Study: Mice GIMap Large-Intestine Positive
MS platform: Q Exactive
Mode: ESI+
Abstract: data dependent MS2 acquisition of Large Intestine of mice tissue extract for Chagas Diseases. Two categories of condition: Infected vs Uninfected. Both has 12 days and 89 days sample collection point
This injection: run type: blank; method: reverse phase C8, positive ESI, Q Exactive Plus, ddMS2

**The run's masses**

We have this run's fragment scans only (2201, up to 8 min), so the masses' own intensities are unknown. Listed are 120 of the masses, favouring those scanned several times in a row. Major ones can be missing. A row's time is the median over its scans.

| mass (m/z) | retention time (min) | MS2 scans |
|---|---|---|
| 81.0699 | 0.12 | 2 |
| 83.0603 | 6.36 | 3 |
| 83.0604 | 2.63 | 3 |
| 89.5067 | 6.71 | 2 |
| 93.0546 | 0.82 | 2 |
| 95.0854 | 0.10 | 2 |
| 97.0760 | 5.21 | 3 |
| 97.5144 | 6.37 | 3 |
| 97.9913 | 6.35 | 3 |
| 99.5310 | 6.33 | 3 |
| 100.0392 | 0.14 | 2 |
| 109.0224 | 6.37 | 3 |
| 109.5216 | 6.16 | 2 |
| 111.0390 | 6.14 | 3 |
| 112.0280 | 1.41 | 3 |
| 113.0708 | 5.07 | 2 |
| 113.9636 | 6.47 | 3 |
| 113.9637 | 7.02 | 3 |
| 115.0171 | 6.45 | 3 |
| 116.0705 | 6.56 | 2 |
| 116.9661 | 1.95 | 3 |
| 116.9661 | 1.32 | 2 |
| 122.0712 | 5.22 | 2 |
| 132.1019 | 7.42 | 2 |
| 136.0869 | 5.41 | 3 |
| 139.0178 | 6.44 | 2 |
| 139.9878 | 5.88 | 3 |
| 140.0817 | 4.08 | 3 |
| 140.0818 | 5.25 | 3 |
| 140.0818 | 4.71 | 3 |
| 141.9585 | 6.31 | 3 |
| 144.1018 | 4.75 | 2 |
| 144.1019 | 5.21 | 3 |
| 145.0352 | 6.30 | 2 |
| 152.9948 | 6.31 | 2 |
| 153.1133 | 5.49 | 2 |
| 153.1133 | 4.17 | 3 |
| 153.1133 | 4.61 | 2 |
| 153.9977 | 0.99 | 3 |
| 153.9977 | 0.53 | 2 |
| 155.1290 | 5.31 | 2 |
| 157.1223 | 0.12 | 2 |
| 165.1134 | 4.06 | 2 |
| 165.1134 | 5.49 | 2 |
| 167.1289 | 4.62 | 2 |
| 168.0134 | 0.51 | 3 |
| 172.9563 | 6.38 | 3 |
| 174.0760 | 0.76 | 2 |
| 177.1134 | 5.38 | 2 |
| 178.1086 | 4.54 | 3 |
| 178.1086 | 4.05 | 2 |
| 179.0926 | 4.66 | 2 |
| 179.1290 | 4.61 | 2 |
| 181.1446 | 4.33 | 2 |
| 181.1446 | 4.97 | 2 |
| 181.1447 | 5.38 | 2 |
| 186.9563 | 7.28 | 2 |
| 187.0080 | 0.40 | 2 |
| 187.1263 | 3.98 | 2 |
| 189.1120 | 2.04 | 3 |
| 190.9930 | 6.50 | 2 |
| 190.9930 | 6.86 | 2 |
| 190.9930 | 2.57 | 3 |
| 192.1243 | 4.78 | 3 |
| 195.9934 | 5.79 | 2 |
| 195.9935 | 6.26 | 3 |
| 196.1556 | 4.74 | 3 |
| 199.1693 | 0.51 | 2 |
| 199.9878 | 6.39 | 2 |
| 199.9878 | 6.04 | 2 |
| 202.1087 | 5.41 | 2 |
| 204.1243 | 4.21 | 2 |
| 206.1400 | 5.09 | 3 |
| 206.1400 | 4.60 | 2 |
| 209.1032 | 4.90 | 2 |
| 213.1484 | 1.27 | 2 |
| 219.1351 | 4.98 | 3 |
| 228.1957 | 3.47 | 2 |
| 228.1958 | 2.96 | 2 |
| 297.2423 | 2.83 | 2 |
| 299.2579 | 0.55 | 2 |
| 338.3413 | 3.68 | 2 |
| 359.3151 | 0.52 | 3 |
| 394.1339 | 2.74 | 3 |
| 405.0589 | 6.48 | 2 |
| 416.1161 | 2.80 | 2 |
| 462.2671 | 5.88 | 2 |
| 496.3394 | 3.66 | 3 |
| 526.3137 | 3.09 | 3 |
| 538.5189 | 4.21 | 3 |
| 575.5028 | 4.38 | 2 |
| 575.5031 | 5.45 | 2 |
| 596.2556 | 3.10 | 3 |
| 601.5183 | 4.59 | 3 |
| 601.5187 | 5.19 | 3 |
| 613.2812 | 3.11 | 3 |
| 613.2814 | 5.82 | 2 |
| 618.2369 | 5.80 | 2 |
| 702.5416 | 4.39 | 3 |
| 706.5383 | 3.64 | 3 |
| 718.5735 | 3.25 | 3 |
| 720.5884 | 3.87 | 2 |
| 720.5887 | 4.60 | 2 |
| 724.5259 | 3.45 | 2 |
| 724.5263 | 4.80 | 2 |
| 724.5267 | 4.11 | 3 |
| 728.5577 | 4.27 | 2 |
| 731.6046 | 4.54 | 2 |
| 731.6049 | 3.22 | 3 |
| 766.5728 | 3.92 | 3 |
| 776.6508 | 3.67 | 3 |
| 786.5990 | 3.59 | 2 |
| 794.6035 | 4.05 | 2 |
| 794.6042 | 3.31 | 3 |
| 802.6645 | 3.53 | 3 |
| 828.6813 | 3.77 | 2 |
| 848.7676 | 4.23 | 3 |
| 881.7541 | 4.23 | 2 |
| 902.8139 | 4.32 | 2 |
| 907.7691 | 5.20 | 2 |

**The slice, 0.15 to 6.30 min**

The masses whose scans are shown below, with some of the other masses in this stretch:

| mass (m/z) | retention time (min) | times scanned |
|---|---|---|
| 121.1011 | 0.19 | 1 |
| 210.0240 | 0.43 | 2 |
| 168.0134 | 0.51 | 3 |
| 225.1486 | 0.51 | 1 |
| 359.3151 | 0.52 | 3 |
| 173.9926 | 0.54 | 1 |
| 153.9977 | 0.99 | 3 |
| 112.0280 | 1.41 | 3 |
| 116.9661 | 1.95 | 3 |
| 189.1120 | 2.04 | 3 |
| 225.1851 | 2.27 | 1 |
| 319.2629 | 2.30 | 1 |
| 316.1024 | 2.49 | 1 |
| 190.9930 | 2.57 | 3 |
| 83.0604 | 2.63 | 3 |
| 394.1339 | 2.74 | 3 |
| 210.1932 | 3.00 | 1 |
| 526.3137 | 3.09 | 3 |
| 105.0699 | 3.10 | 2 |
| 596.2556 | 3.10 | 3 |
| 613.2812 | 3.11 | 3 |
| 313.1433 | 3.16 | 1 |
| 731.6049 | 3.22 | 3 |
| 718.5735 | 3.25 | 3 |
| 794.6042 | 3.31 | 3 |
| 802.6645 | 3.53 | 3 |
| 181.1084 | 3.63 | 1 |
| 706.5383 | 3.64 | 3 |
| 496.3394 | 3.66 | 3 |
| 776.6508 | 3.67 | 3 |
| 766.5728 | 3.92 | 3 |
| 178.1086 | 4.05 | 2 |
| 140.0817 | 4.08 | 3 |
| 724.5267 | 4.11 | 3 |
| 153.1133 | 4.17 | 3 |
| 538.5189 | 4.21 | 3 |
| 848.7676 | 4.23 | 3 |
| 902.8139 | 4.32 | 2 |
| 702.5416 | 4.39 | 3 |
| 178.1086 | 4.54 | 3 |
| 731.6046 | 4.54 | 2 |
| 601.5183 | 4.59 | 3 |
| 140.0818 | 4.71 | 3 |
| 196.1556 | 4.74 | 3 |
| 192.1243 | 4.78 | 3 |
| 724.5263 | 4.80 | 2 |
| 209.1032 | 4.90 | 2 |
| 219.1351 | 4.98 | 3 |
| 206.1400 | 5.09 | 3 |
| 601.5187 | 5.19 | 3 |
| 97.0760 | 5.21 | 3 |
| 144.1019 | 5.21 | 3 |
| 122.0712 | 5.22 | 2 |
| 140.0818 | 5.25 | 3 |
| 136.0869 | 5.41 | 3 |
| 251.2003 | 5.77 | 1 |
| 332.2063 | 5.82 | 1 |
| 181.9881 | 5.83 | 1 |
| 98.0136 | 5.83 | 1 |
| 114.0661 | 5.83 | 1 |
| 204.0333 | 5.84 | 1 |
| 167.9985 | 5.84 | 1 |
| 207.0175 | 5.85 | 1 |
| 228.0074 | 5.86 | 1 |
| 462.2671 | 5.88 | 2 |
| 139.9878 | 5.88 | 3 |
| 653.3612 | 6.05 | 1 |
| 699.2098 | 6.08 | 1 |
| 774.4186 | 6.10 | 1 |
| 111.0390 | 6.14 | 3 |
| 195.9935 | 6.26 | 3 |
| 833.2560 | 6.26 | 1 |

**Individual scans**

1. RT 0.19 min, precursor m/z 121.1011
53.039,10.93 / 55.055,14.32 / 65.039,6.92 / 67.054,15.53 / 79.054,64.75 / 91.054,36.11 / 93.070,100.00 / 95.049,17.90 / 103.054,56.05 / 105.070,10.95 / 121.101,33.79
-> Ion formula C9H13+; adduct and structure open.
Annotated peaks: 121.101 precursor; 105.070 C8H9+ (loss of CH4); 93.070 C7H9+ (loss of C2H4); 91.054 C7H7+ (loss of C2H6); 79.054 C6H7+ (loss of C3H6); 67.054 C5H7+ (loss of C4H6); 65.039 C5H5+ (loss of C4H8); 55.055 C4H7+ (loss of C5H6); 53.039 C4H5+ (loss of C5H8)

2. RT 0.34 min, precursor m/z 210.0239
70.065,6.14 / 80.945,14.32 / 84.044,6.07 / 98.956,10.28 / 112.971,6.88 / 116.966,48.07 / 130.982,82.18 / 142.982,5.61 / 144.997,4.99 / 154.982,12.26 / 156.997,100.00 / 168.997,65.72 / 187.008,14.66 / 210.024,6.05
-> Formula only (level 4): ion C6H7ClF2N3O+; adduct uncertain.
Annotated peaks: 210.024 precursor; 168.997 C4H4ClF2N2O+ (loss of C2H3N); 156.997 C3H4ClF2N2O+ (loss of C3H3N); 154.982 C3H2ClF2N2O+ (loss of C3H5N); 144.997 C2H4ClF2N2O+ (loss of C4H3N); 142.982 C2H2ClF2N2O+ (loss of C4H5N); 84.044 C4H6NO+

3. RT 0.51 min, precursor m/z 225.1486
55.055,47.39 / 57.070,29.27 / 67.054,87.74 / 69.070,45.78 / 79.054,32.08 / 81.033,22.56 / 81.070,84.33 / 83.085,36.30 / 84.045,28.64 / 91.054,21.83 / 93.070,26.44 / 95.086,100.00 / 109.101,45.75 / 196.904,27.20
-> Formula only (level 4): ion C13H21O3+; adduct uncertain.
Annotated peaks: 109.101 C8H13+; 95.086 C7H11+; 93.070 C7H9+; 91.054 C7H7+; 83.085 C6H11+; 81.070 C6H9+; 81.033 C5H5O+; 79.054 C6H7+; 69.070 C5H9+; 67.054 C5H7+; 57.070 C4H9+; 55.055 C4H7+

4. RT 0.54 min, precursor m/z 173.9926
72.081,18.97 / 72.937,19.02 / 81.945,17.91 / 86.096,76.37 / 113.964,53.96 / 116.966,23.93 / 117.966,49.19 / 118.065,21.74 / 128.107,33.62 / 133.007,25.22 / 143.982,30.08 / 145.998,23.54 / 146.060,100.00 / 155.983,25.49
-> Losses from the precursor: H2O to 155.983, CO to 145.998, CH2O to 143.982.

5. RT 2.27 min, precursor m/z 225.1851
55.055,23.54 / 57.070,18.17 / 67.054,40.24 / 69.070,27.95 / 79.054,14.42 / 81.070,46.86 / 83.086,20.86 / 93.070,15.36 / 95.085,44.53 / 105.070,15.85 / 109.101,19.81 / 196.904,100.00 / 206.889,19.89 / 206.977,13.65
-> Ion formula C14H25O2+; adduct and structure open.
Annotated peaks: 109.101 C8H13+; 105.070 C8H9+; 95.085 C7H11+; 93.070 C7H9+; 83.086 C6H11+; 81.070 C6H9+; 79.054 C6H7+; 69.070 C5H9+; 67.054 C5H7+; 57.070 C4H9+; 55.055 C4H7+

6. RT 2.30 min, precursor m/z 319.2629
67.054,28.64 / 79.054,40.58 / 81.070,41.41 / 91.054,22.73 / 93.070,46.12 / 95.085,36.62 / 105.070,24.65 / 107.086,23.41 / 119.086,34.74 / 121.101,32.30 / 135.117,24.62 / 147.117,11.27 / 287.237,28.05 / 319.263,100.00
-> A weak lead: FA 20:3;O methyl ester, C21H36O3, [M+H-H2O]+.
Annotated peaks: 319.263 precursor; 287.237 C20H31O+ (loss of CH4O); 147.117 C11H15+; 135.117 C10H15+; 121.101 C9H13+; 119.086 C9H11+; 107.086 C8H11+; 105.070 C8H9+; 95.085 C7H11+; 93.070 C7H9+; 91.054 C7H7+; 81.070 C6H9+; 79.054 C6H7+; 67.054 C5H7+

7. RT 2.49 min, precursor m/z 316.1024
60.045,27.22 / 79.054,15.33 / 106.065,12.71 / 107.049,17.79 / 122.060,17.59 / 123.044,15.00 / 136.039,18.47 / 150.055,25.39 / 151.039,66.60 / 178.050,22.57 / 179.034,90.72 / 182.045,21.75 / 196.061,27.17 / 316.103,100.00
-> Ion formula C13H18NO8+; adduct and structure open.
Annotated peaks: 316.103 precursor; 196.061 C9H10NO4+; 182.045 C8H8NO4+; 179.034 C9H7O4+; 178.050 C9H8NO3+; 151.039 C8H7O3+; 150.055 C8H8NO2+; 136.039 C7H6NO2+; 123.044 C7H7O2+; 122.060 C7H8NO+; 107.049 C7H7O+; 106.065 C7H8N+; 79.054 C6H7+; 60.045 C2H6NO+

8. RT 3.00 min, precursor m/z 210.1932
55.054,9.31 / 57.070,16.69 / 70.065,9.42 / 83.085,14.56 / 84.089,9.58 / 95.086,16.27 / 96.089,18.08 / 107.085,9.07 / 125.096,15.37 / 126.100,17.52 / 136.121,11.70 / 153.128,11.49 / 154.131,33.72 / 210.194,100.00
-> Losses from the precursor: C4H8 to 154.131. Low-mass fragments fit 57.070 C4H9+.

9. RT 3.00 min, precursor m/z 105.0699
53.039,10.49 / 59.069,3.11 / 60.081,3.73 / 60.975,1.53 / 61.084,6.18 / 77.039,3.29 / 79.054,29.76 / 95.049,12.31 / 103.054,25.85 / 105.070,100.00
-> Ion formula C8H9+; adduct and structure open.

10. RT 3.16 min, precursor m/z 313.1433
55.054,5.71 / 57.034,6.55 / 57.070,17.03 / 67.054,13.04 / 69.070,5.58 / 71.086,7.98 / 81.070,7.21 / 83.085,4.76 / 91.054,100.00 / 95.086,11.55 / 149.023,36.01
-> Ion formula C19H21O4+; adduct and structure open.
Annotated peaks: 149.023 C8H5O3+; 95.086 C7H11+; 91.054 C7H7+; 83.085 C6H11+; 81.070 C6H9+; 71.086 C5H11+; 69.070 C5H9+; 67.054 C5H7+; 57.070 C4H9+; 57.034 C3H5O+; 55.054 C4H7+

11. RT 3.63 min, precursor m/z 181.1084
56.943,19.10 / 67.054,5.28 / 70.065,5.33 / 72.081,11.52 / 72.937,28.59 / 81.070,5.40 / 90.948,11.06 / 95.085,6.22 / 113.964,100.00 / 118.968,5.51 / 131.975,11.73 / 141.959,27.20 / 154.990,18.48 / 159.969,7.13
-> Tentative composition C8H13N4O+. This ion alone may not settle the call. Some main peaks are unassigned, so the spectrum may be mixed.

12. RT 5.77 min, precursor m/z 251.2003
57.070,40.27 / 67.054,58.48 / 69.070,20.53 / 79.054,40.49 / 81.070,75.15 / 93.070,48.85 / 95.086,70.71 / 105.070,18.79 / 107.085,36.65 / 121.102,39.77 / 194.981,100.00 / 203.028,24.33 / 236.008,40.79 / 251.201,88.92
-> Ion formula C16H27O2+; adduct and structure open.
Annotated peaks: 251.201 precursor; 121.102 C9H13+; 107.085 C8H11+; 105.070 C8H9+; 95.086 C7H11+; 93.070 C7H9+; 81.070 C6H9+; 79.054 C6H7+; 69.070 C5H9+; 67.054 C5H7+; 57.070 C4H9+

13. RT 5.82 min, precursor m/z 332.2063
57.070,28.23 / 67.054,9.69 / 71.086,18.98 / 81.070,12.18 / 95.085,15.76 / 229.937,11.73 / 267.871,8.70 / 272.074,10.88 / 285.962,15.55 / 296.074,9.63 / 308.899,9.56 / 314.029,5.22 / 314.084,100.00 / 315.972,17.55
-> Tentative composition C16H30NO6+. The call may need more than this one scan.

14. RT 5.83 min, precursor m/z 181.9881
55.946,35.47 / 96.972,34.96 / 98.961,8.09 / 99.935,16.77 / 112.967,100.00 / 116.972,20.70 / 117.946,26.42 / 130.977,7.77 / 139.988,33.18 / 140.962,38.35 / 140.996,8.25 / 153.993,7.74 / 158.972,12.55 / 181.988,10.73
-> Reads as inorganic or metal-containing ion.

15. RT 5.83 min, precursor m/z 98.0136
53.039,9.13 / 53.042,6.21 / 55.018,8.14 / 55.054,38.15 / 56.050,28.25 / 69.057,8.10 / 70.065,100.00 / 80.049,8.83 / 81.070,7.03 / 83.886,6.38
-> Reads as inorganic or metal-containing ion. This scan alone may not settle the call.

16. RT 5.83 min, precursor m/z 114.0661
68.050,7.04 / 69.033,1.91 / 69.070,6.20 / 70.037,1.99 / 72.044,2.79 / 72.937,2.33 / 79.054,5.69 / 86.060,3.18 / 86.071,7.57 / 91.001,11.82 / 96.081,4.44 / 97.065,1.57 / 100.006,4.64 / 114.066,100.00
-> Likely formula C4H7N3O ([M+H]+, ion C4H8N3O+).

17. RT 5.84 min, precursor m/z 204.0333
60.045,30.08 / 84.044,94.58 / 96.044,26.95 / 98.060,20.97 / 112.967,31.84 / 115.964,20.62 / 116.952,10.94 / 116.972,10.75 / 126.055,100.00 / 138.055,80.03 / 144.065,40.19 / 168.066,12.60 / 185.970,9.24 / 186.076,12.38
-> Low-mass fragments fit 144.065 C6H10NO3+, 138.055 C7H8NO2+, 126.055 C6H8NO2+, 98.060 C5H8NO+, 96.044 C5H6NO+, 84.044 C4H6NO+, 60.045 C2H6NO+. Often a marker: 84.044 (glutamate or glutamine fragment); isomers are possible.

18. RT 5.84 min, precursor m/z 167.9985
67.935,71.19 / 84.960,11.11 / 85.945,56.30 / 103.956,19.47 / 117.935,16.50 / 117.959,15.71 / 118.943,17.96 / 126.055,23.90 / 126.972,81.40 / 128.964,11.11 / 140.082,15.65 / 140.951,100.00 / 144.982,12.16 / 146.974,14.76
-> Reads as inorganic or metal-containing ion.

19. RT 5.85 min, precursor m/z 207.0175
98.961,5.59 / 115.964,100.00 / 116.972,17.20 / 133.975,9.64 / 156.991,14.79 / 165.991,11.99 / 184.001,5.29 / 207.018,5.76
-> Reads as inorganic or metal-containing ion.

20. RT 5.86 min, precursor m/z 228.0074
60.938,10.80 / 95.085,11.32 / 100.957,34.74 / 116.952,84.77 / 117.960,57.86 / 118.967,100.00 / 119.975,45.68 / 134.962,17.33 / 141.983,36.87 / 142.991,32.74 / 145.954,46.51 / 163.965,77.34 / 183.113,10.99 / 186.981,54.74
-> Reads as inorganic or metal-containing ion.

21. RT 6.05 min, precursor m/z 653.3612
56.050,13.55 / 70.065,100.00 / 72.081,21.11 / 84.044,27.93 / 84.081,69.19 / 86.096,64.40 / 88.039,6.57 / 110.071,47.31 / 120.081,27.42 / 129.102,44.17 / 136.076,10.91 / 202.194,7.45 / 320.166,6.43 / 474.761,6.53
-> Low-mass fragments fit 136.076 C8H10NO+, 129.102 C6H13N2O+, 120.081 C8H10N+, 110.071 C5H8N3+, 88.039 C3H6NO2+, 86.096 C5H12N+, 84.081 C5H10N+, 84.044 C4H6NO+, 72.081 C4H10N+, 70.065 C4H8N+, 56.050 C3H6N+. Often a marker: 120.081 (phenylalanine immonium), 110.071 (histidine immonium), 86.096 (leucine or isoleucine immonium); isomers are possible. Candidate ion formulas, none certain: C40H50ClN4O2+, score 0.08.

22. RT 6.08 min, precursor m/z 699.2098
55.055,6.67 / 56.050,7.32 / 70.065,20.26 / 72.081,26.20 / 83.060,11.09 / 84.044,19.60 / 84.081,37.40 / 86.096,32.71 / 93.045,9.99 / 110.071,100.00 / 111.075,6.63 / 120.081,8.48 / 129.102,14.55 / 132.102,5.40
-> Low-mass fragments fit 132.102 C6H14NO2+, 129.102 C6H13N2O+, 120.081 C8H10N+, 110.071 C5H8N3+, 93.045 C5H5N2+, 86.096 C5H12N+, 84.081 C5H10N+, 84.044 C4H6NO+, 83.060 C4H7N2+, 72.081 C4H10N+, 70.065 C4H8N+, 56.050 C3H6N+, 55.055 C4H7+. Often a marker: 110.071 (histidine immonium), 86.096 (leucine or isoleucine immonium), 84.081 (lysine or pipecolate immonium); isomers are possible. Candidate ion formulas, none certain: C27H35N6O16+, score 0.45.

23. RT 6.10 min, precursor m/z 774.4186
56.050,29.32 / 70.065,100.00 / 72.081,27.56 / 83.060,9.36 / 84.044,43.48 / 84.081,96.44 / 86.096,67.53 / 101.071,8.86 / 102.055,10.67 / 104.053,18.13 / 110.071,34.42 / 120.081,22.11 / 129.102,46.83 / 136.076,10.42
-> Low-mass fragments fit 136.076 C8H10NO+, 129.102 C6H13N2O+, 120.081 C8H10N+, 110.071 C5H8N3+, 102.055 C4H8NO2+, 101.071 C4H9N2O+, 86.096 C5H12N+, 84.081 C5H10N+, 84.044 C4H6NO+, 83.060 C4H7N2+, 72.081 C4H10N+, 70.065 C4H8N+, 56.050 C3H6N+. Often a marker: 120.081 (phenylalanine immonium), 110.071 (histidine immonium), 86.096 (leucine or isoleucine immonium); isomers are possible.

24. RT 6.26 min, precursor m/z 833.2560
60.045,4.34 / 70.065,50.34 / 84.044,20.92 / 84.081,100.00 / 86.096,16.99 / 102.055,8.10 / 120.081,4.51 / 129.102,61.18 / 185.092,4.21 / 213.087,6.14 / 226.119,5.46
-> Low-mass fragments fit 129.102 C6H13N2O+, 102.055 C4H8NO2+, 86.096 C5H12N+, 84.081 C5H10N+, 84.044 C4H6NO+, 70.065 C4H8N+. Often a marker: 86.096 (leucine or isoleucine immonium), 84.081 (lysine or pipecolate immonium), 84.044 (glutamate or glutamine fragment); isomers are possible.

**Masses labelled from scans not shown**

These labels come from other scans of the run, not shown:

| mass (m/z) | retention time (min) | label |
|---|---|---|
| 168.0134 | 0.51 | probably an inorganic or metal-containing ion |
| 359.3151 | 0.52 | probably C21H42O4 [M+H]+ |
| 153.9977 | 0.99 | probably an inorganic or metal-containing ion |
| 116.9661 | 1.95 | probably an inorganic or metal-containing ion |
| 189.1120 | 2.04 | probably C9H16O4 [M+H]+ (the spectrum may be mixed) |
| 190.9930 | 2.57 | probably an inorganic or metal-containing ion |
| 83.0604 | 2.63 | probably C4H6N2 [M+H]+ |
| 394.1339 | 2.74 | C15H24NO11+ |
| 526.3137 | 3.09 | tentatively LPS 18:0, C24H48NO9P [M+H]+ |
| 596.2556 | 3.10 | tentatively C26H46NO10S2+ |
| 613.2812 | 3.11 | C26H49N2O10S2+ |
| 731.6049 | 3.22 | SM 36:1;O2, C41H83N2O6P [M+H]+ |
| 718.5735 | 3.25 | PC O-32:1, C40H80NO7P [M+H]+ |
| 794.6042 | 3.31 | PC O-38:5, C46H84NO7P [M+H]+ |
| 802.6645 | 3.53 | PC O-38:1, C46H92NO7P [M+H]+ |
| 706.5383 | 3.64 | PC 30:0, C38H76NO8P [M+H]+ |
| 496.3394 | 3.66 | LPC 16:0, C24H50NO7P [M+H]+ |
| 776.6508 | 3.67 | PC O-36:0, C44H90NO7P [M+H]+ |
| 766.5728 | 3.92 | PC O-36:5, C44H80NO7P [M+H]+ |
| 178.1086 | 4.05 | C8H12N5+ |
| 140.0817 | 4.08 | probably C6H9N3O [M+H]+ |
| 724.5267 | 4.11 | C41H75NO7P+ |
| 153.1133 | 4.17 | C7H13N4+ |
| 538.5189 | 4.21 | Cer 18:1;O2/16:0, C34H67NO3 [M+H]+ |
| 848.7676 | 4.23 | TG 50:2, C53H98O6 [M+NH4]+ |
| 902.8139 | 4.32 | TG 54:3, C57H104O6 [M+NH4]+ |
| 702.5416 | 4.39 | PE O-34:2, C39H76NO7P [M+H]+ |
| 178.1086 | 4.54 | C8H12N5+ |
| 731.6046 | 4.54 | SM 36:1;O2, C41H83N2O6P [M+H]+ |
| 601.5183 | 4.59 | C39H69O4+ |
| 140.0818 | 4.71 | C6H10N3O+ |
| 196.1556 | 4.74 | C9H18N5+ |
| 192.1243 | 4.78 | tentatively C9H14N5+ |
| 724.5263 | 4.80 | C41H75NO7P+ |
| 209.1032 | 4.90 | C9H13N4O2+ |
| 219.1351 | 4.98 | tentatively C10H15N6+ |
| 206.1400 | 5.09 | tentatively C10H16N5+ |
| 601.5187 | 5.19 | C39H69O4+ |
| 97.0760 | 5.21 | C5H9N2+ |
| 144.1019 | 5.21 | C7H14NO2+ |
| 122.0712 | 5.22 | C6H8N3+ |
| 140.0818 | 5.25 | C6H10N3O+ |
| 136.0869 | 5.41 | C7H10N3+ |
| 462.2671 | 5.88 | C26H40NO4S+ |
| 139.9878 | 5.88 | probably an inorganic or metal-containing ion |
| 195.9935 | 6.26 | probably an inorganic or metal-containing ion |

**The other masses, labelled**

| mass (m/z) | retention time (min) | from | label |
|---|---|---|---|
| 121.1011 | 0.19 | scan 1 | C9H13+ |
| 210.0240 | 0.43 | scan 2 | C6H7ClF2N3O+ |
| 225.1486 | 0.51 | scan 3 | C13H21O3+ |
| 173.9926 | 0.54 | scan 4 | unknown |
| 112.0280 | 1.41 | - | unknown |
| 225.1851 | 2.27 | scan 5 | C14H25O2+ |
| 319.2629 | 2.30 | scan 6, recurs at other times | tentatively FA 20:3;O methyl ester, C21H36O3 [M+H-H2O]+ (perhaps background, or a peak's tail) |
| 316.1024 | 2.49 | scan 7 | C13H18NO8+ |
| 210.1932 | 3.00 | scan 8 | unknown |
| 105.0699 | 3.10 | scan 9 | probably C8H9+ |
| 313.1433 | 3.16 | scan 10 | C19H21O4+ |
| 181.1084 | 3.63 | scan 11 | tentatively C8H13N4O+ (the spectrum may be mixed) |
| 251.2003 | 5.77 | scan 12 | C16H27O2+ |
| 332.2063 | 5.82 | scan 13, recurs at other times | tentatively C16H30NO6+ (perhaps background, or a peak's tail) |
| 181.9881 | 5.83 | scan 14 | probably an inorganic or metal-containing ion |
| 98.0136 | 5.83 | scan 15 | probably an inorganic or metal-containing ion |
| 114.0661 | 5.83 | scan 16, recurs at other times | probably C4H7N3O [M+H]+ (perhaps background, or a peak's tail) |
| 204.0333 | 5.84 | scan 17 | unknown |
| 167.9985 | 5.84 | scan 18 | probably an inorganic or metal-containing ion |
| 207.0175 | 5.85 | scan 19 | probably an inorganic or metal-containing ion |
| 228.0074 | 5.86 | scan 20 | probably an inorganic or metal-containing ion |
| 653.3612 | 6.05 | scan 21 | unknown |
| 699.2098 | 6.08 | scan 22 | unknown |
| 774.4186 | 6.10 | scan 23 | unknown |
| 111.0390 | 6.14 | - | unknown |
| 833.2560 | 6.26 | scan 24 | unknown |